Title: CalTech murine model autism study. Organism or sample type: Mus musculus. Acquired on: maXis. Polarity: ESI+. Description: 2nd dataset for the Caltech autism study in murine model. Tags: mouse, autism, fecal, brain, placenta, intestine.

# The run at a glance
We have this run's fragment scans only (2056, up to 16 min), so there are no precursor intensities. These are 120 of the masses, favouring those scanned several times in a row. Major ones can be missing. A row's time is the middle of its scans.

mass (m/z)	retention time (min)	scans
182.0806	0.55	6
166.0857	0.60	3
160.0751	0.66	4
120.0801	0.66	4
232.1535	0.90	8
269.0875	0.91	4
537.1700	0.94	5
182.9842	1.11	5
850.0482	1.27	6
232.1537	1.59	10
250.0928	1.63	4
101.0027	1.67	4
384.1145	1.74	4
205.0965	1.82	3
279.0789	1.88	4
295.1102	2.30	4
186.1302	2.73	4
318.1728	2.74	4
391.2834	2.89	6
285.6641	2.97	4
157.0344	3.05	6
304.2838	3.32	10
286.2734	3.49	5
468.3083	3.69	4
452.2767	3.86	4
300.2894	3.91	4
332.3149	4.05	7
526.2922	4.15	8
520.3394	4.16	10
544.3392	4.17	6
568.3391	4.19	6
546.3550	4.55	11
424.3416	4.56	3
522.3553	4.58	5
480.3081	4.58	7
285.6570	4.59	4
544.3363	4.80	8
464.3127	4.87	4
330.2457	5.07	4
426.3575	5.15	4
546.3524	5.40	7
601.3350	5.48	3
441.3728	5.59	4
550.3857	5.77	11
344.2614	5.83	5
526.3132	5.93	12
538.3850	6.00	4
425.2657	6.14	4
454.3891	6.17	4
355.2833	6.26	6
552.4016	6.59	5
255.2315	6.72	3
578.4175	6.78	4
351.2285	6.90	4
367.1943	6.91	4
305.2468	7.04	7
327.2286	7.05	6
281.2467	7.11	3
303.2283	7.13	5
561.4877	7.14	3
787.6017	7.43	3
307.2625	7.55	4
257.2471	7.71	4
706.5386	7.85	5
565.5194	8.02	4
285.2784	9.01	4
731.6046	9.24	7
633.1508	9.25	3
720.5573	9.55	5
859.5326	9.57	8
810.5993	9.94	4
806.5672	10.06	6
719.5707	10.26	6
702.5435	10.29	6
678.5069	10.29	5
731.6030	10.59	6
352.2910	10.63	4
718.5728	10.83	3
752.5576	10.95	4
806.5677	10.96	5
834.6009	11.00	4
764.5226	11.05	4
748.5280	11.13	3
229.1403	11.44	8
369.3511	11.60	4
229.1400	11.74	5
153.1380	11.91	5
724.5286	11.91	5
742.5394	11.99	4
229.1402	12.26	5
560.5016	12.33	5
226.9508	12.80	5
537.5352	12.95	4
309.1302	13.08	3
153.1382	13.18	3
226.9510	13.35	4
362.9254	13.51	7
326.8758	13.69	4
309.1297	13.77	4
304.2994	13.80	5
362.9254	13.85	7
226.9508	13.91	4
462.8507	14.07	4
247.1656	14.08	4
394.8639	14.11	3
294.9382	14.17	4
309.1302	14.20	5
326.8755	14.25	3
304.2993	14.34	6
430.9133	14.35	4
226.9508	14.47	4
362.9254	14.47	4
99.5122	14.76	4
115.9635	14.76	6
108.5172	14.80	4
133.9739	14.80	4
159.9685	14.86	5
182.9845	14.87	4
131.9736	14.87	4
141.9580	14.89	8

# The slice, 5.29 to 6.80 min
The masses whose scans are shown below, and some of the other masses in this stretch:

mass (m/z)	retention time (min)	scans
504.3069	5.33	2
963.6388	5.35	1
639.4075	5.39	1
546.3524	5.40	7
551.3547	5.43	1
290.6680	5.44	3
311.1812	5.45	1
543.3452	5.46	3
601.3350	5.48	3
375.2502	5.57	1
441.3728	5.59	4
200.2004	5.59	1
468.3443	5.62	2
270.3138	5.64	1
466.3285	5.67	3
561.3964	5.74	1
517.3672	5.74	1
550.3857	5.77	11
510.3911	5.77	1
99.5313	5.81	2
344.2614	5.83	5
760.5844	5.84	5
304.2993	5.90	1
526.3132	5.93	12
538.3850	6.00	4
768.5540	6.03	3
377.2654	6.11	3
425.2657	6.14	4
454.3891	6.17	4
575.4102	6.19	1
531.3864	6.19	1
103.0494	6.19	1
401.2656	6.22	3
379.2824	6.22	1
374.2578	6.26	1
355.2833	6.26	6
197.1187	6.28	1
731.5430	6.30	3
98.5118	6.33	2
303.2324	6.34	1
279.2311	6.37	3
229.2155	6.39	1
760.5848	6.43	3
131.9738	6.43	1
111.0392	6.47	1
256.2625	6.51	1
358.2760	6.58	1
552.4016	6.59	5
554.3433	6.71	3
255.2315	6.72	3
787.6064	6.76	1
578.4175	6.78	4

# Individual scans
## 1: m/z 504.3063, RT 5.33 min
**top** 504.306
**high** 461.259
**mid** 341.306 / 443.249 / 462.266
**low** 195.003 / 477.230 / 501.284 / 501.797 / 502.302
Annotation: Tentatively the lipid LPE 18:0 (C23H48NO7P, [M+Na]+). A better scan would help confirm this.
Annotated peaks:
m/z 461.259 C21H43NaO7P+ loss of C2H5N
m/z 443.249 C21H41NaO6P+ loss of C2H7NO

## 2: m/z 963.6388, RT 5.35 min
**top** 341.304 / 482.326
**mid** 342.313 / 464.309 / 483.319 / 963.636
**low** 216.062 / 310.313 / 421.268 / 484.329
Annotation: Elutes with scan 1, and together they fit one molecule, C23H48NO7P, as [M+Na]+ there and [2M+H]+ here. The ion is then C46H97N2O14P2+.
Annotated peaks:
m/z 963.636 precursor
m/z 482.326 C30H44NO4+
m/z 464.309 C23H47NO6P+
m/z 342.313 C24H40N+
m/z 341.304 C21H41O3+

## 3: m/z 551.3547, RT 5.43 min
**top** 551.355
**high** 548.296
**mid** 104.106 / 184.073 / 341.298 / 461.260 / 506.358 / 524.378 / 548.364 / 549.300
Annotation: Fragments with one fitting formula: 104.106 C5H14NO+.

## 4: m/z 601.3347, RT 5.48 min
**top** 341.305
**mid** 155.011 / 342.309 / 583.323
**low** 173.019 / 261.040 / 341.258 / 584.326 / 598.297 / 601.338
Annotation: Likely the lipid LPI 18:0 (C27H53O12P, [M+H]+). A better scan would help confirm this.
Annotated peaks:
m/z 601.338 precursor
m/z 583.323 C27H52O11P+ loss of H2O
m/z 341.305 C21H41O3+

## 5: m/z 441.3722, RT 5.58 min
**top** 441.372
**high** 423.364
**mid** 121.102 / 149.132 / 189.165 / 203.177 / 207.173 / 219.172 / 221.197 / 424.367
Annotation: The ion is C30H49O2+.

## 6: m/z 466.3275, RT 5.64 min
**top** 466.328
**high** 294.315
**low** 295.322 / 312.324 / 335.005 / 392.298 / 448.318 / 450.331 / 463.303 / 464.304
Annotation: Likely the lipid LPE O-18:1 (C23H48NO6P, [M+H]+).
Annotated peaks:
m/z 466.328 precursor
m/z 448.318 C23H47NO5P+ loss of H2O
m/z 312.324 C20H42NO+
m/z 294.315 C20H40N+

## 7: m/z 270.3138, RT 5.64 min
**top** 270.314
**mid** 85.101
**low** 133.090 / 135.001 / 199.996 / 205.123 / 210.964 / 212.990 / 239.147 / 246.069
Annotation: Tentative composition C18H40N+. A better scan would help confirm this.

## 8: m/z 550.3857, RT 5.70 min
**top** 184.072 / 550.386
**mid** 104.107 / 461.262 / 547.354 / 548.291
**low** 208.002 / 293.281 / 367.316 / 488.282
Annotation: Level 3: LPC 20:1 | C28H56NO7P | [M+H]+.
Annotated peaks:
m/z 550.386 precursor
m/z 293.281 C20H37O+
m/z 184.072 C5H15NO4P+
m/z 104.107 C5H14NO+

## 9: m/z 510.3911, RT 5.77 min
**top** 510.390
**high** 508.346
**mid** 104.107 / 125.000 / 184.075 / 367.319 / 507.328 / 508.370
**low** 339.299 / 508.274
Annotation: Tentative composition C26H57NO6P+.

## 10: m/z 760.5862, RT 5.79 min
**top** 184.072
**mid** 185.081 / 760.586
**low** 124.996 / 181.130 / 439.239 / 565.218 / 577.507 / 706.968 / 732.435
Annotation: Level 3: PC 34:1 | C42H82NO8P | [M+H]+. Sum composition; the individual chains are not resolved.
Annotated peaks:
m/z 760.586 precursor
m/z 184.072 C5H15NO4P+

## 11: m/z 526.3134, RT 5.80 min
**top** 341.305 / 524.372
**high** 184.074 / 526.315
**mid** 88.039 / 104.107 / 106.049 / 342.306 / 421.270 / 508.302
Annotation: Lipid LPS 18:0 (C24H48NO9P, [M+H]+); chains and positions are not fixed.
Annotated peaks:
m/z 526.315 precursor
m/z 508.302 C24H47NO8P+ loss of H2O
m/z 421.270 C21H42O6P+
m/z 341.305 C21H41O3+
m/z 184.074 C5H15NO4P+
m/z 106.049 C3H8NO3+
m/z 104.107 C5H14NO+
m/z 88.039 C3H6NO2+

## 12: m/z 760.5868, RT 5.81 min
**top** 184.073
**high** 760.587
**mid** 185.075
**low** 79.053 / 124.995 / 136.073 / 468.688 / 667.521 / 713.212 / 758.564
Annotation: PC 34:1, C42H82NO8P, [M+H]+; phosphatidylcholine by its class-specific fragments. Only the total of carbons and double bonds is known.
Annotated peaks:
m/z 760.587 precursor
m/z 184.073 C5H15NO4P+

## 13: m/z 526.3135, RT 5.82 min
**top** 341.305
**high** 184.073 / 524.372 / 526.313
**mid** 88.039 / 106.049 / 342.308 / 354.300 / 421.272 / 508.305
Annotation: Lipid LPS 18:0 (C24H48NO9P, [M+H]+); chains and positions are not fixed.
Annotated peaks:
m/z 526.313 precursor
m/z 421.272 C21H42O6P+
m/z 354.300 C21H40NO3+
m/z 341.305 C21H41O3+
m/z 184.073 C5H15NO4P+
m/z 106.049 C3H8NO3+
m/z 88.039 C3H6NO2+

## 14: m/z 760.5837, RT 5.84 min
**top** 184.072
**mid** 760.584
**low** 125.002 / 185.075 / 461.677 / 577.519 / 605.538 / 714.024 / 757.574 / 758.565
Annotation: phosphatidylcholine; PC 34:1; C42H82NO8P; [M+H]+.
Annotated peaks:
m/z 760.584 precursor
m/z 184.072 C5H15NO4P+

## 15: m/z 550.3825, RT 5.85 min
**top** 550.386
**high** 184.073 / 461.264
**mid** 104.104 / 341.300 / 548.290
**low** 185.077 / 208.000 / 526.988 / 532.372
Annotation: Likely the lipid LPC 20:1 (C28H56NO7P, [M+H]+).

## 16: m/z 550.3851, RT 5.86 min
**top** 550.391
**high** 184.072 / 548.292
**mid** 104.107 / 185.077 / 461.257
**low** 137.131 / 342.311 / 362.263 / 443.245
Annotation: Lipid: LPC 20:1 (C28H56NO7P, [M+H]+). The chain is known only by its carbons and double bonds.
Annotated peaks:
m/z 184.072 C5H15NO4P+
m/z 104.107 C5H14NO+

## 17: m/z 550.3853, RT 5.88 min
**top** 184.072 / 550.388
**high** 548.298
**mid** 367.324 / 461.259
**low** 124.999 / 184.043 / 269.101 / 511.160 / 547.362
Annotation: Lipid: LPC 20:1 (C28H56NO7P, [M+H]+). The chain is known only by its carbons and double bonds.
Annotated peaks:
m/z 550.388 precursor
m/z 184.072 C5H15NO4P+
m/z 124.999 C2H6O4P+

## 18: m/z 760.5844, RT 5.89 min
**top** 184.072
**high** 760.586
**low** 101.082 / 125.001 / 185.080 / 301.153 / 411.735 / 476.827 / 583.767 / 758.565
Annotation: phosphatidylcholine; PC 34:1; C42H82NO8P; [M+H]+.
Annotated peaks:
m/z 760.586 precursor
m/z 185.080 C9H13O4+
m/z 184.072 C5H15NO4P+

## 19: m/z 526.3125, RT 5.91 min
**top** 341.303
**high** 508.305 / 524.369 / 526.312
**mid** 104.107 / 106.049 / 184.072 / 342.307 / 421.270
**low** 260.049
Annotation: Lipid LPS 18:0 (C24H48NO9P, [M+H]+); chains and positions are not fixed.
Annotated peaks:
m/z 526.312 precursor
m/z 421.270 C21H42O6P+
m/z 341.303 C21H41O3+
m/z 184.072 C5H15NO4P+
m/z 106.049 C3H8NO3+
m/z 104.107 C5H14NO+

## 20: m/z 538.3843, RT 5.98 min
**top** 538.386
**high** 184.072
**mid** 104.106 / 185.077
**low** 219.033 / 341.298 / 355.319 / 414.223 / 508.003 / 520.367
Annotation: Fragments are those of a lysophosphatidylcholine. Mass fits LPC 19:0, C27H56NO7P, as [M+H]+.
Annotated peaks:
m/z 538.386 precursor
m/z 355.319 C22H43O3+
m/z 184.072 C5H15NO4P+
m/z 104.106 C5H14NO+

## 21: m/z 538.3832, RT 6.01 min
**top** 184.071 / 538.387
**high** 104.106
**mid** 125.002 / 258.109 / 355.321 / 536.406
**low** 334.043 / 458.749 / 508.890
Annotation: LPC 19:0, C27H56NO7P, [M+H]+; lysophosphatidylcholine by its class-specific fragments.
Annotated peaks:
m/z 538.387 precursor
m/z 355.321 C22H43O3+
m/z 258.109 C8H21NO6P+
m/z 104.106 C5H14NO+

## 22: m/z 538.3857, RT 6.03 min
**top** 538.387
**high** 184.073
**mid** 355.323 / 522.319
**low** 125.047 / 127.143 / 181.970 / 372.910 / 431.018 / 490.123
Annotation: [M+H]+ of LPC 19:0, C27H56NO7P (rule-based lipid annotation).
Annotated peaks:
m/z 538.387 precursor
m/z 355.323 C25H41N+•
m/z 184.073 C5H15NO4P+
m/z 125.047 C6H7NO2+•

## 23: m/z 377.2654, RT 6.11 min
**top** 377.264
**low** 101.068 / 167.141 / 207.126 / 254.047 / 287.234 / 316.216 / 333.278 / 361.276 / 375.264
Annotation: The ion is C21H38NaO4+. Another ion of the same compound would help confirm this.

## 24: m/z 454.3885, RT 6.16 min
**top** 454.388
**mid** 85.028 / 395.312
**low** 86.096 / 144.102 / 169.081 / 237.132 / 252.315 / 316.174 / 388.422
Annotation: acylcarnitine; CAR 20:1; C27H51NO4; [M+H]+.
Annotated peaks:
m/z 454.388 precursor
m/z 395.312 C24H43O4+ loss of C3H9N
m/z 144.102 C7H14NO2+
m/z 86.096 C5H12N+
m/z 85.028 C4H5O2+

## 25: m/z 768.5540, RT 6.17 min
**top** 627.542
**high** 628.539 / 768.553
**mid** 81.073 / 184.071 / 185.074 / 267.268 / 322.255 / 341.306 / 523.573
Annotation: The ion is C43H79NO8P+. Class: Glycerophospholipids.
Annotated peaks:
m/z 768.553 precursor
m/z 628.539 C37H75NO4P+
m/z 627.542 C38H76O4P+
m/z 341.306 C24H39N+•
m/z 267.268 C18H35O+

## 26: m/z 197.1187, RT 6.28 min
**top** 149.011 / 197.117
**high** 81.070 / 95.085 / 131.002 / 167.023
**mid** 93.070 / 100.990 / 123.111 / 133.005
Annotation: Fragments with one fitting formula: 95.085 C7H11+, 93.070 C7H9+, 81.070 C6H9+.

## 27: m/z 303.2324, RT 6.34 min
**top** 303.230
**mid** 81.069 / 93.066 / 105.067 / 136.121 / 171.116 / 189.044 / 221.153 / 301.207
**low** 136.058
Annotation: Tentative composition C20H31O2+.

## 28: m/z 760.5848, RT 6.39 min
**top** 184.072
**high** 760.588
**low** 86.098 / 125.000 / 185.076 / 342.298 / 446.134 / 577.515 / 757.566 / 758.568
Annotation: phosphatidylcholine; PC 34:1; C42H82NO8P; [M+H]+. Sum composition; the individual chains are not resolved.
Annotated peaks:
m/z 760.588 precursor
m/z 184.072 C5H15NO4P+
m/z 125.000 C2H6O4P+

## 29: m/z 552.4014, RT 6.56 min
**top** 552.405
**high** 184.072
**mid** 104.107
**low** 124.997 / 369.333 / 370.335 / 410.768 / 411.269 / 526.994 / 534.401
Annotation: lysophosphatidylcholine; LPC 20:0; C28H58NO7P; [M+H]+.
Annotated peaks:
m/z 552.405 precursor
m/z 369.333 C23H45O3+
m/z 184.072 C5H15NO4P+
m/z 104.107 C5H14NO+

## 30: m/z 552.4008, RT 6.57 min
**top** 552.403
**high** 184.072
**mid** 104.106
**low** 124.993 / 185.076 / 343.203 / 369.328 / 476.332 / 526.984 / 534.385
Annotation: [M+H]+ of LPC 20:0, C28H58NO7P (rule-based lipid annotation).
Annotated peaks:
m/z 552.403 precursor
m/z 184.072 C5H15NO4P+
m/z 104.106 C5H14NO+

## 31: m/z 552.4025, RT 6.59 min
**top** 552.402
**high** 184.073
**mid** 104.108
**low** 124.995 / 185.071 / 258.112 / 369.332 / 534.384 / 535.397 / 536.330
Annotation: Level 3: LPC 20:0 | C28H58NO7P | [M+H]+. Branching and the place of the chain on the backbone are not determined.
Annotated peaks:
m/z 552.402 precursor
m/z 184.073 C5H15NO4P+

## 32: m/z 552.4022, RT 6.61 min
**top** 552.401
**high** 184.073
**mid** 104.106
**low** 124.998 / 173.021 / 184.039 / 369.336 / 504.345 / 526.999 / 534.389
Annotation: Level 3: LPC 20:0 | C28H58NO7P | [M+H]+.
Annotated peaks:
m/z 552.401 precursor
m/z 534.389 C28H57NO6P+ loss of H2O
m/z 504.345 C26H51NO6P+
m/z 369.336 C23H45O3+
m/z 184.073 C5H15NO4P+
m/z 124.998 C2H6O4P+
m/z 104.106 C5H14NO+

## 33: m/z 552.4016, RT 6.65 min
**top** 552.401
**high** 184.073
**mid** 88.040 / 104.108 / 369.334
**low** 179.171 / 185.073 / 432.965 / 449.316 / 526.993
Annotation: lysophosphatidylcholine; LPC 20:0; C28H58NO7P; [M+H]+. The spectrum gives chain length, not branching or attachment site.
Annotated peaks:
m/z 552.401 precursor
m/z 449.316 C27H46O3P+
m/z 369.334 C23H45O3+
m/z 184.073 C5H15NO4P+

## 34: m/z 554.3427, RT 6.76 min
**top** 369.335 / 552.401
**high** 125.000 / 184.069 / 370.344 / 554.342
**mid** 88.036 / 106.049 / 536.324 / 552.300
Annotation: Tentatively the lipid LPS 20:0 (C26H52NO9P, [M+H]+).

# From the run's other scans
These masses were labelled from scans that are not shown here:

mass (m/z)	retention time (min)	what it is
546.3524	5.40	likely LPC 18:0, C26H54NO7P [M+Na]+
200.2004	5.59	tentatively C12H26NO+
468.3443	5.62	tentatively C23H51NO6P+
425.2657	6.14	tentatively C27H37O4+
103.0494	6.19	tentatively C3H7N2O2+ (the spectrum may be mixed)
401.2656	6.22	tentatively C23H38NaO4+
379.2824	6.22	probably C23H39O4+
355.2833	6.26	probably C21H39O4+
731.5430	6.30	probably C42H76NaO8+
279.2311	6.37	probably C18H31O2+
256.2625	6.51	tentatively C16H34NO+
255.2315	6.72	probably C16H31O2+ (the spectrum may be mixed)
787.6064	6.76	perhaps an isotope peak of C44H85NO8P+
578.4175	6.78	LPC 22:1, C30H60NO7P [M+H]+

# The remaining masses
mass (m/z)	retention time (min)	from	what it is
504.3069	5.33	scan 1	tentatively LPE 18:0, C23H48NO7P [M+Na]+
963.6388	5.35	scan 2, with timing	probably [2M+H]+ of the molecule that gives 504.3069 (tentatively LPE 18:0)
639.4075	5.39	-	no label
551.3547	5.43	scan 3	no label
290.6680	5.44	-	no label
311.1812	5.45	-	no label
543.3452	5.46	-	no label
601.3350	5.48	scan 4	likely LPI 18:0, C27H53O12P [M+H]+
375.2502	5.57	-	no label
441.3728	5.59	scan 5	probably C30H49O2+
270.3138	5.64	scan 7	tentatively C18H40N+
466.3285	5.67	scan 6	likely LPE O-18:1, C23H48NO6P [M+H]+
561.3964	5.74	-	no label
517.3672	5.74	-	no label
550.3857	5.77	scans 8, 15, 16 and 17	LPC 20:1, C28H56NO7P [M+H]+
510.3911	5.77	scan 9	tentatively C26H57NO6P+
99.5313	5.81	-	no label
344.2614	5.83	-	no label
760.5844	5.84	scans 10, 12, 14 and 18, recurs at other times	PC 34:1, C42H82NO8P [M+H]+ (perhaps background, or a peak's tail)
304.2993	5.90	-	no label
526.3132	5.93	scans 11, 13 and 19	LPS 18:0, C24H48NO9P [M+H]+
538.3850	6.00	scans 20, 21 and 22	LPC 19:0, C27H56NO7P [M+H]+
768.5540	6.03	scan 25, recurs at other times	C43H79NO8P+ (perhaps background, or a peak's tail)
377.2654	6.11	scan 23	probably C21H38NaO4+
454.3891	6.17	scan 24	CAR 20:1, C27H51NO4 [M+H]+
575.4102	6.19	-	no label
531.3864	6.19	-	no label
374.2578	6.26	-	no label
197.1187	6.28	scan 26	no label
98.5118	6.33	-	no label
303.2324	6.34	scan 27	tentatively C20H31O2+
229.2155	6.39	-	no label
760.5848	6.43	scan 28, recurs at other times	PC 34:1, C42H82NO8P [M+H]+ (perhaps background, or a peak's tail)
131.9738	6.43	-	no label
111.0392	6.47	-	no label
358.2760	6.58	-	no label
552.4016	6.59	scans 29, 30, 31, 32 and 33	LPC 20:0, C28H58NO7P [M+H]+
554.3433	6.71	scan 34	tentatively LPS 20:0, C26H52NO9P [M+H]+

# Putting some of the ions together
- At 5.33 min, 2 masses probably come from one molecule, tentatively LPE 18:0 (C23H48NO7P): 504.3069 [M+Na]+ and 963.6388 [2M+H]+.